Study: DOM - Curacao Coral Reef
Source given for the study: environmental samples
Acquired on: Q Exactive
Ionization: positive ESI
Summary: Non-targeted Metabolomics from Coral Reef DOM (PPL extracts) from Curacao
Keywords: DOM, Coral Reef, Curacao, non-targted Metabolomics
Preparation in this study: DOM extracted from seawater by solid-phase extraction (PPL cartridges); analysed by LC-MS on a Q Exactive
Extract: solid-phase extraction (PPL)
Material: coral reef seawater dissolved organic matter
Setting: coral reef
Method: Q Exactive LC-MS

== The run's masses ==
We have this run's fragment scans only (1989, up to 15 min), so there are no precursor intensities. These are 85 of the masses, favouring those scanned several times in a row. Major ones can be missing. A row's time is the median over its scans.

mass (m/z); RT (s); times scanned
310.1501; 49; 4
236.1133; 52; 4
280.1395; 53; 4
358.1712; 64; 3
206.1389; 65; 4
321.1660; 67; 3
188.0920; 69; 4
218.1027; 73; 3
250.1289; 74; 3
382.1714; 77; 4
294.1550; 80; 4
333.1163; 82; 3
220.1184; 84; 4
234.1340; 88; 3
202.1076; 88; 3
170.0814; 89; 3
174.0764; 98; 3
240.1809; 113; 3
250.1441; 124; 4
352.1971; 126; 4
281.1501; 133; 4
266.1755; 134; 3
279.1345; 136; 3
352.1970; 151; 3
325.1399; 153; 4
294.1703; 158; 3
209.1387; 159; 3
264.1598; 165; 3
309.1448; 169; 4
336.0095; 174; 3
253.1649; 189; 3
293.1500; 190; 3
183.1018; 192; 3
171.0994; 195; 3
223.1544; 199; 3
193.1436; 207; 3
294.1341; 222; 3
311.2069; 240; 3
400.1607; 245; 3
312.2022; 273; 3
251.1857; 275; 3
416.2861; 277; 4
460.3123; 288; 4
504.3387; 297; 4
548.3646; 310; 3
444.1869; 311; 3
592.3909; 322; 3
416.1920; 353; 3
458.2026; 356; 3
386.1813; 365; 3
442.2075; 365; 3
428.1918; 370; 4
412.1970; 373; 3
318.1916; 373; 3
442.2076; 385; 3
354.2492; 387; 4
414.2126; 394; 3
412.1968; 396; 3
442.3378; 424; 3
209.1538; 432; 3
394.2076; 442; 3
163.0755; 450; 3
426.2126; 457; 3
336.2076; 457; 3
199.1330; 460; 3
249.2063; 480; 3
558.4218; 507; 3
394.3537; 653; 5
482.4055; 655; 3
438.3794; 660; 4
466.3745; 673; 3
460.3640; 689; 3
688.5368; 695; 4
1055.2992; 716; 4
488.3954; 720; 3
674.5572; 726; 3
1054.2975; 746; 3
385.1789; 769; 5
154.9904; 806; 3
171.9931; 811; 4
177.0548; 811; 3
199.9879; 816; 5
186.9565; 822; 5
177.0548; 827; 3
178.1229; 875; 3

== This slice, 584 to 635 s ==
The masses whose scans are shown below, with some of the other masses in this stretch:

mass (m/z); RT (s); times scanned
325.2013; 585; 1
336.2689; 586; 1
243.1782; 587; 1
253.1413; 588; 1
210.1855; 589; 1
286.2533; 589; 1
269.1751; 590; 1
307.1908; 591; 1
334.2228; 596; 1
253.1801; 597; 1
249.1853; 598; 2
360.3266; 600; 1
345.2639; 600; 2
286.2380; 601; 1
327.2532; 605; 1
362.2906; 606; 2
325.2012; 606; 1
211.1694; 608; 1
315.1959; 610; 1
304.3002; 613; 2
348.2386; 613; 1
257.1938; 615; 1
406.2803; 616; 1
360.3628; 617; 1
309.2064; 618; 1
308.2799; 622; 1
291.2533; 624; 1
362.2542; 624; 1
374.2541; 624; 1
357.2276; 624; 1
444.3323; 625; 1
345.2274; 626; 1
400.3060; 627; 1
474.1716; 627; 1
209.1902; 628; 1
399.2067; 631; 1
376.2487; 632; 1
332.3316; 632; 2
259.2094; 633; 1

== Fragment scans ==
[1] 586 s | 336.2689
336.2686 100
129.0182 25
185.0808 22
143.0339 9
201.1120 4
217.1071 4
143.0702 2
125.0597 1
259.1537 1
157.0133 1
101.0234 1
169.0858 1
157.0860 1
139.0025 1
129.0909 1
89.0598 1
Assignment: Fragments with one fitting formula: 129.0182 C5H5O4+, 125.0597 C7H9O2+. Formula: undetermined. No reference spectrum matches.

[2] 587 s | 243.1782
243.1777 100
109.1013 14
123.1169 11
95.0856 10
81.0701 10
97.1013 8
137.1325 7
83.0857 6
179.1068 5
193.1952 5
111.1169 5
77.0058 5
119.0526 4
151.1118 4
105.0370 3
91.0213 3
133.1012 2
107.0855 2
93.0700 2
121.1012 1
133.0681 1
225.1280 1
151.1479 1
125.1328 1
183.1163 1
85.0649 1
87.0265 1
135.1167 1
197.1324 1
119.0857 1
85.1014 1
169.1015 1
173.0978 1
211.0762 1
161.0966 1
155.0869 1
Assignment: Ion C14H27OS+, likely [M+H]+ of C14H26OS; structure open. Estimated probability 0.78.
Assigned peaks: 77.0058 C2H5OS+; 81.0701 C6H9+; 83.0857 C6H11+; 85.0649 C5H9O+; 85.1014 C6H13+; 87.0265 C4H7S+; 91.0213 C3H7OS+; 93.0700 C7H9+; 95.0856 C7H11+; 97.1013 C7H13+; 105.0370 C4H9OS+; 107.0855 C8H11+; 109.1013 C8H13+; 111.1169 C8H15+; 119.0526 C5H11OS+; 119.0857 C9H11+; 121.1012 C9H13+; 123.1169 C9H15+; 125.1328 C9H17+; 133.0681 C6H13OS+; 133.1012 C10H13+; 135.1167 C10H15+; 137.1325 C10H17+; 151.1118 C10H15O+; 151.1479 C11H19+ (C3H8OS lost); 193.1952 C14H25+ (H2OS lost); 243.1777 C14H27OS+ precursor

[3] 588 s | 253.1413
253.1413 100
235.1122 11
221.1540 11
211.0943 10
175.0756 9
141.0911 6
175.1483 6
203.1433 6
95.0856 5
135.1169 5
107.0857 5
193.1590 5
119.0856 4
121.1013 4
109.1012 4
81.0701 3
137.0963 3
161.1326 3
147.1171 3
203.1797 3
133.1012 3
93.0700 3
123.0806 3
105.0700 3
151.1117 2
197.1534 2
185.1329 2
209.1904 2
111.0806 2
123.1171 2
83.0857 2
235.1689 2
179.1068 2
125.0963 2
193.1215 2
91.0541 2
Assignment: Ion formula probably C12H22NaO4+. This scan alone may not settle the call. Estimated probability 0.86.
Assigned peaks: 81.0701 C6H9+; 83.0857 C6H11+; 91.0541 C7H7+; 93.0700 C7H9+; 95.0856 C7H11+; 105.0700 C8H9+; 107.0857 C8H11+; 109.1012 C8H13+; 111.0806 C7H11O+; 119.0856 C9H11+; 121.1013 C9H13+; 123.0806 C8H11O+; 123.1171 C9H15+; 125.0963 C8H13O+; 133.1012 C10H13+; 135.1169 C10H15+; 137.0963 C9H13O+; 141.0911 C8H13O2+; 147.1171 C11H15+; 151.1117 C10H15O+; 161.1326 C12H17+; 179.1068 C11H15O2+; 193.1215 C12H17O2+; 211.0943 C9H16NaO4+ (C3H6 lost); 253.1413 C12H22NaO4+ precursor

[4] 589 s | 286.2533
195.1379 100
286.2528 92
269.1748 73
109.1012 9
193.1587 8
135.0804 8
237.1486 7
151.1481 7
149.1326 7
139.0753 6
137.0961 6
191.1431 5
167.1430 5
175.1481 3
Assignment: Fragments with one fitting formula: 151.1481 C11H19+, 149.1326 C11H17+, 109.1012 C8H13+. Formula: undetermined. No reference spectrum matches.

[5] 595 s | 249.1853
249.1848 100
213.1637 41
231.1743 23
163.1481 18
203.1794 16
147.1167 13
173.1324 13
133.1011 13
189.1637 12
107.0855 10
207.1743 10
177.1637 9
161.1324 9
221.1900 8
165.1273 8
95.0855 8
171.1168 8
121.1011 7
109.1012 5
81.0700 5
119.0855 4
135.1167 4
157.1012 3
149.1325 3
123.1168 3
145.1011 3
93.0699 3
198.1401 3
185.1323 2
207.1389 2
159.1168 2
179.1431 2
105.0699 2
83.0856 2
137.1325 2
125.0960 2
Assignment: Ion C16H25O2+, likely [M+H]+ of C16H24O2; structure open. Estimated probability 0.77.
Assigned peaks: 81.0700 C6H9+; 83.0856 C6H11+; 93.0699 C7H9+; 95.0855 C7H11+; 105.0699 C8H9+; 107.0855 C8H11+; 109.1012 C8H13+; 119.0855 C9H11+; 121.1011 C9H13+; 123.1168 C9H15+; 125.0960 C8H13O+; 133.1011 C10H13+; 135.1167 C10H15+; 137.1325 C10H17+; 145.1011 C11H13+; 147.1167 C11H15+; 149.1325 C11H17+; 159.1168 C12H15+ (C4H10O2 lost); 161.1324 C12H17+ (C4H8O2 lost); 163.1481 C12H19+ (C4H6O2 lost); 165.1273 C11H17O+ (C5H8O lost); 171.1168 C13H15+; 173.1324 C13H17+ (C3H8O2 lost); 177.1637 C13H21+ (C3H4O2 lost); 179.1431 C12H19O+ (C4H6O lost); 185.1323 C14H17+; 189.1637 C14H21+ (C2H4O2 lost); 203.1794 C15H23+ (CH2O2 lost); 207.1389 C13H19O2+ (C3H6 lost); 207.1743 C14H23O+ (C2H2O lost); 213.1637 C16H21+ (2 H2O lost); 221.1900 C15H25O+ (CO lost); 231.1743 C16H23O+ (H2O lost); 249.1848 C16H25O2+ precursor

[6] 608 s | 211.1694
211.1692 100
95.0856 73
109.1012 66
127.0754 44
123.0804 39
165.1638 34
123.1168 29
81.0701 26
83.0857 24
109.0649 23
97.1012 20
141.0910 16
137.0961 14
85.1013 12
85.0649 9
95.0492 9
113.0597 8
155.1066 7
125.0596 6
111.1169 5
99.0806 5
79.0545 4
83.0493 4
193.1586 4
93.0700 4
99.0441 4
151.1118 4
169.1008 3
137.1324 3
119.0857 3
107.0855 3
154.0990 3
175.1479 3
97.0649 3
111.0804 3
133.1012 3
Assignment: Ion C13H23O2+, likely [M+H]+ of C13H22O2; structure open. Estimated probability 0.99.
Assigned peaks: 79.0545 C6H7+; 81.0701 C6H9+; 83.0493 C5H7O+; 83.0857 C6H11+; 85.0649 C5H9O+; 85.1013 C6H13+; 93.0700 C7H9+; 95.0492 C6H7O+; 95.0856 C7H11+; 97.1012 C7H13+; 99.0441 C5H7O2+; 99.0806 C6H11O+; 109.0649 C7H9O+; 109.1012 C8H13+; 111.1169 C8H15+; 113.0597 C6H9O2+ (C7H14 lost); 123.0804 C8H11O+ (C5H12O lost); 123.1168 C9H15+ (C4H8O2 lost); 125.0596 C7H9O2+ (C6H14 lost); 127.0754 C7H11O2+ (C6H12 lost); 137.0961 C9H13O+ (C4H10O lost); 137.1324 C10H17+ (C3H6O2 lost); 141.0910 C8H13O2+ (C5H10 lost); 151.1118 C10H15O+ (C3H8O lost); 155.1066 C9H15O2+ (C4H8 lost); 165.1638 C12H21+ (CH2O2 lost); 193.1586 C13H21O+ (H2O lost); 211.1692 C13H23O2+ precursor

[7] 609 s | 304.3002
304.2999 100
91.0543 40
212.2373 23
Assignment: [M]+ of C21H38N: Benzododecinium, CCCCCCCCCCCC[N+](C)(C)Cc1ccccc1, or an isomer much like it. Estimated probability 0.97.
Assigned peaks: 91.0543 C7H7+; 212.2373 C14H30N+ (C7H8 lost); 304.2999 C21H38N+ precursor

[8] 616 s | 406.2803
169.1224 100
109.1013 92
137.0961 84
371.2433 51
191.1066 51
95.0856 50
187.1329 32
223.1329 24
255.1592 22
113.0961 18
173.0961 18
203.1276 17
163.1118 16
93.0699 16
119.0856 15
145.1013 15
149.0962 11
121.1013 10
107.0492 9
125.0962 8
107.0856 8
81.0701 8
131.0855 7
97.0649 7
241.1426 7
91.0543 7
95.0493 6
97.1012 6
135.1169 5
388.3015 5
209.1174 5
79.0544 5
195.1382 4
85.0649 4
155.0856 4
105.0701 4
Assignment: Ion formula probably C20H40NO7+. Estimated probability 0.78.
Assigned peaks: 79.0544 C6H7+; 81.0701 C6H9+; 85.0649 C5H9O+; 91.0543 C7H7+; 93.0699 C7H9+; 95.0493 C6H7O+; 95.0856 C7H11+; 97.0649 C6H9O+; 97.1012 C7H13+; 107.0492 C7H7O+; 107.0856 C8H11+; 109.1013 C8H13+; 113.0961 C7H13O+; 119.0856 C9H11+; 121.1013 C9H13+; 125.0962 C8H13O+; 131.0855 C10H11+; 135.1169 C10H15+; 137.0961 C9H13O+; 145.1013 C11H13+; 149.0962 C10H13O+; 155.0856 C12H11+; 163.1118 C11H15O+; 169.1224 C10H17O2+; 173.0961 C12H13O+; 187.1329 C10H19O3+; 191.1066 C12H15O2+; 195.1382 C12H19O2+; 203.1276 C10H19O4+; 209.1174 C12H17O3+; 223.1329 C13H19O3+; 371.2433 C20H35O6+ (H2O + NH3 lost)

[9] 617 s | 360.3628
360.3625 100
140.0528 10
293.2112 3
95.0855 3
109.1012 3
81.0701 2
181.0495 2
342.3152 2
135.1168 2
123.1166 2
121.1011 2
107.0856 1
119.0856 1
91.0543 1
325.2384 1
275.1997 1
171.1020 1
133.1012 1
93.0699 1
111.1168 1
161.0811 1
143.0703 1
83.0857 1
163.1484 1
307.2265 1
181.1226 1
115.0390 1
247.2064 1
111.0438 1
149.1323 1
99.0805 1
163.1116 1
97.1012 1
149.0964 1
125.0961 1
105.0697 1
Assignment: Ion formula probably C25H46N+. The call may need more than this one scan.

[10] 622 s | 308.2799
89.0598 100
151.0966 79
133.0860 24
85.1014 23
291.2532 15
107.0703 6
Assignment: [M+NH4]+ of C16H34O4; a weak lead is 2-[2-(2-decoxyethoxy)ethoxy]ethanol, CCCCCCCCCCOCCOCCOCCO or something close to it. Estimated probability 0.56.
Assigned peaks: 85.1014 C6H13+; 107.0703 C4H11O3+; 151.0966 C6H15O4+; 291.2532 C16H35O4+ (NH3 lost)

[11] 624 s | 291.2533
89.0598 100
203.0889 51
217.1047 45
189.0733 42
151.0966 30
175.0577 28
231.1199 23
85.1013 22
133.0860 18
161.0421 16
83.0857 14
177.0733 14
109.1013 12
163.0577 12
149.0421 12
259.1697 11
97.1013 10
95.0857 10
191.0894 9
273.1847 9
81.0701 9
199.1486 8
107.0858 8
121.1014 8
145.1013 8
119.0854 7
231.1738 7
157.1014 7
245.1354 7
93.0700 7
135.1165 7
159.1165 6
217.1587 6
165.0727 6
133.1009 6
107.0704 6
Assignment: Appears at about the same time as scan 10, and together they fit one molecule, C16H34O4, as [M+NH4]+ there and [M+H]+ here. [M+H]+ of C16H34O4; a weak lead is 2-[2-(2-decoxyethoxy)ethoxy]ethanol, CCCCCCCCCCOCCOCCOCCO or something close to it.

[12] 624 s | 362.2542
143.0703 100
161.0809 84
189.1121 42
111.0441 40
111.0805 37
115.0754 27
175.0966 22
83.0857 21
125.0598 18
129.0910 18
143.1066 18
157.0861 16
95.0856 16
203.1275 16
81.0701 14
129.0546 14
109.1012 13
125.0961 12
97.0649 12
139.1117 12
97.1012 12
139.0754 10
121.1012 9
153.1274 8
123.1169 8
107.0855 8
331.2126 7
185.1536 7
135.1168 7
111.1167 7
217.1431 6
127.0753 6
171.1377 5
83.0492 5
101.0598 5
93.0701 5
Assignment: Ion C18H36NO6+, likely [M+NH4]+ of C18H32O6; structure open. Estimated probability 0.87.
Assigned peaks: 81.0701 C6H9+; 83.0492 C5H7O+; 83.0857 C6H11+; 93.0701 C7H9+; 95.0856 C7H11+; 97.0649 C6H9O+; 97.1012 C7H13+; 101.0598 C5H9O2+; 107.0855 C8H11+; 109.1012 C8H13+; 111.0441 C6H7O2+; 111.0805 C7H11O+; 111.1167 C8H15+; 115.0754 C6H11O2+; 121.1012 C9H13+; 123.1169 C9H15+; 125.0598 C7H9O2+; 125.0961 C8H13O+; 127.0753 C7H11O2+; 129.0546 C6H9O3+; 129.0910 C7H13O2+; 135.1168 C10H15+; 139.0754 C8H11O2+; 139.1117 C9H15O+; 143.0703 C7H11O3+; 143.1066 C8H15O2+; 153.1274 C10H17O+; 157.0861 C8H13O3+; 161.0809 C7H13O4+; 171.1377 C10H19O2+; 175.0966 C8H15O4+; 185.1536 C11H21O2+; 189.1121 C9H17O4+; 203.1275 C10H19O4+; 217.1431 C11H21O4+; 331.2126 C17H31O6+ (CH5N lost)

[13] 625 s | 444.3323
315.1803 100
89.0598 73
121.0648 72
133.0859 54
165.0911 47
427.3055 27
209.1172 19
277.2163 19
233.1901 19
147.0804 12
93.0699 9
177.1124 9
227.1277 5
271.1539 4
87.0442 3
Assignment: [M+NH4]+ of C24H42O6, probably CC(C)(C)CC(C)(C)c1ccc(OCCOCCOCCOCCOCCO)cc1. Estimated probability 0.76.
Assigned peaks: 93.0699 C7H9+; 121.0648 C8H9O+; 147.0804 C10H11O+; 165.0911 C10H13O2+; 209.1172 C12H17O3+; 227.1277 C12H19O4+; 233.1901 C16H25O+; 315.1803 C16H27O6+; 427.3055 C24H43O6+ (NH3 lost)
Structure candidates for C24H42O6 [M+NH4]+, most likely first: CC(C)(C)CC(C)(C)c1ccc(OCCOCCOCCOCCOCCO)cc1 (76%); none of these (24%)

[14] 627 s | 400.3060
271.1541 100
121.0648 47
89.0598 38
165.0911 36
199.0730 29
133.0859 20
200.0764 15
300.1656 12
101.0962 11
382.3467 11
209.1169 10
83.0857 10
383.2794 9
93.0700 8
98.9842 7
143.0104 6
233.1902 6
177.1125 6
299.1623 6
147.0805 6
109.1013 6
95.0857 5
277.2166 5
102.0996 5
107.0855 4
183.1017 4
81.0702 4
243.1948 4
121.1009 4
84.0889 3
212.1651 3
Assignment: [M+NH4]+ of C22H38O5; a weak lead is Triton X-45(n=4), CC(C)(C)CC(C)(C)c1ccc(OCCOCCOCCOCCO)cc1 or something close to it. Estimated probability 0.51.
Assigned peaks: 83.0857 C6H11+; 93.0700 C7H9+; 95.0857 C7H11+; 101.0962 C6H13O+; 107.0855 C8H11+; 109.1013 C8H13+; 121.0648 C8H9O+; 147.0805 C10H11O+; 165.0911 C10H13O2+; 209.1169 C12H17O3+; 271.1541 C14H23O5+; 383.2794 C22H39O5+ (NH3 lost)
Structure candidates for C22H38O5 [M+NH4]+, most likely first: Triton X-45(n=4), CC(C)(C)CC(C)(C)c1ccc(OCCOCCOCCOCCO)cc1 (35%); none of these (65%)

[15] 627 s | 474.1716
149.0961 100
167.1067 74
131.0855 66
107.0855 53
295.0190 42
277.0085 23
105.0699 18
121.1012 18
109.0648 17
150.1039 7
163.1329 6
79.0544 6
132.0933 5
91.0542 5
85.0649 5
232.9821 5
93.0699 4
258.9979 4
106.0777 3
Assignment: Fragments with one fitting formula: 167.1067 C10H15O2+, 163.1329 C8H19O3+, 149.0961 C10H13O+, 131.0855 C10H11+, 121.1012 C9H13+, 109.0648 C7H9O+, 107.0855 C8H11+, 105.0699 C8H9+, 91.0542 C7H7+, 79.0544 C6H7+. Formula: undetermined. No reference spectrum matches.

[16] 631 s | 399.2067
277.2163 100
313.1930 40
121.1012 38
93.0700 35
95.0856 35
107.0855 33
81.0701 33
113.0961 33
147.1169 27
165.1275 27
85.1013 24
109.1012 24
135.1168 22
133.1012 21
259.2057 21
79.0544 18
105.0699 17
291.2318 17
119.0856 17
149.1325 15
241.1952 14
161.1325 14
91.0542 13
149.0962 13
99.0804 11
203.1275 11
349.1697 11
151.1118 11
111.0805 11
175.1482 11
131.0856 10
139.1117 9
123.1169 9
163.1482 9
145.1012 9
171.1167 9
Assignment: Fragments with one fitting formula: 171.1167 C13H15+, 165.1275 C11H17O+, 163.1482 C12H19+, 161.1325 C12H17+, 151.1118 C10H15O+, 149.1325 C11H17+, 149.0962 C10H13O+, 147.1169 C11H15+, 145.1012 C11H13+, 139.1117 C9H15O+, 135.1168 C10H15+, 133.1012 C10H13+, 131.0856 C10H11+, 123.1169 C9H15+, 121.1012 C9H13+, 119.0856 C9H11+, 113.0961 C7H13O+, 111.0805 C7H11O+, 109.1012 C8H13+, 107.0855 C8H11+, 105.0699 C8H9+, 99.0804 C6H11O+, 95.0856 C7H11+, 93.0700 C7H9+, 91.0542 C7H7+, 85.1013 C6H13+, 81.0701 C6H9+, 79.0544 C6H7+. Tentative formulas, best first: C22H33NaO3P+, score 0.12. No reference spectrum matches.

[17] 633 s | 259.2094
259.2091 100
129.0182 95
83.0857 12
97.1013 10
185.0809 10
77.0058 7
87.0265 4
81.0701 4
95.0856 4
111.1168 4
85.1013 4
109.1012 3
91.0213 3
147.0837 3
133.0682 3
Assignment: Ion formula C15H31OS+; adduct and structure open. This scan alone may not settle the call.

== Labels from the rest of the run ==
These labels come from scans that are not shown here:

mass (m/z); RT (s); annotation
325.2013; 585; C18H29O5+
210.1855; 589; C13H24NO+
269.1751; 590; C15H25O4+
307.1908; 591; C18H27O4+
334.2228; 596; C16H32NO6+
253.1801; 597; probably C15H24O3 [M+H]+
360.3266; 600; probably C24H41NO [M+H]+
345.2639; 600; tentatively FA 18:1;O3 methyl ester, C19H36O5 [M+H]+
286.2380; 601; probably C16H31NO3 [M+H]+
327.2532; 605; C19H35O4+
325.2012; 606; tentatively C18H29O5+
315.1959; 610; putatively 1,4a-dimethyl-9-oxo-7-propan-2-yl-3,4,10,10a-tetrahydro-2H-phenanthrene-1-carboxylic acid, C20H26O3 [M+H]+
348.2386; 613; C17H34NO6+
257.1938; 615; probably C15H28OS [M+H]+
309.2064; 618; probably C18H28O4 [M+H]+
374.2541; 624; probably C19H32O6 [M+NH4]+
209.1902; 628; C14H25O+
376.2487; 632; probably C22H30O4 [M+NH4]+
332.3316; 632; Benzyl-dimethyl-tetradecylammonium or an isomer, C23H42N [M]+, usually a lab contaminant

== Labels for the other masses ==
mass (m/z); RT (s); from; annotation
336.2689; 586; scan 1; no label
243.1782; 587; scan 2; probably C14H26OS [M+H]+
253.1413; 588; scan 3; tentatively C12H22NaO4+
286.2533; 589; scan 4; no label
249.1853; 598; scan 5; probably C16H24O2 [M+H]+
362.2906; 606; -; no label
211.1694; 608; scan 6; probably C13H22O2 [M+H]+
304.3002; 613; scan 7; Benzododecinium or an isomer, C21H38N [M]+, usually a lab contaminant
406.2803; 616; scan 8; tentatively C20H40NO7+
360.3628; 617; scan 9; tentatively C25H46N+
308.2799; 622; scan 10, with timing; probably [M+NH4]+ of the molecule that gives 291.2533 (tentatively 2-[2-(2-decoxyethoxy)ethoxy]ethanol or an isomer), usually a lab contaminant
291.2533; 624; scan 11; tentatively 2-[2-(2-decoxyethoxy)ethoxy]ethanol or an isomer, C16H34O4 [M+H]+, usually a lab contaminant
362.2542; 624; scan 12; probably C18H32O6 [M+NH4]+
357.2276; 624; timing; probably [M+H]+ of the molecule that gives 374.2541 (C19H32O6)
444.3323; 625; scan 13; likely CC(C)(C)CC(C)(C)c1ccc(OCCOCCOCCOCCOCCO)cc1, C24H42O6 [M+NH4]+, usually a lab contaminant
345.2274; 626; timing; probably [M+H]+ of the molecule that gives 362.2542 (C18H32O6)
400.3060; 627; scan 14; tentatively Triton X-45(n=4) or an isomer, C22H38O5 [M+NH4]+, usually a lab contaminant
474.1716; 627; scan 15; no label
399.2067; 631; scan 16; no label
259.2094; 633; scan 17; probably C15H31OS+

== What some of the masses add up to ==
- At 624 s, 2 masses probably come from one molecule, tentatively 2-[2-(2-decoxyethoxy)ethoxy]ethanol or an isomer (C16H34O4), usually a lab contaminant: 291.2533 [M+H]+ and 308.2799 [M+NH4]+.
- At 624 s, 2 masses probably come from one molecule, C18H32O6: 362.2542 [M+NH4]+ and 345.2274 [M+H]+.
- At 624 s, 2 masses probably come from one molecule, C19H32O6: 374.2541 [M+NH4]+ and 357.2276 [M+H]+.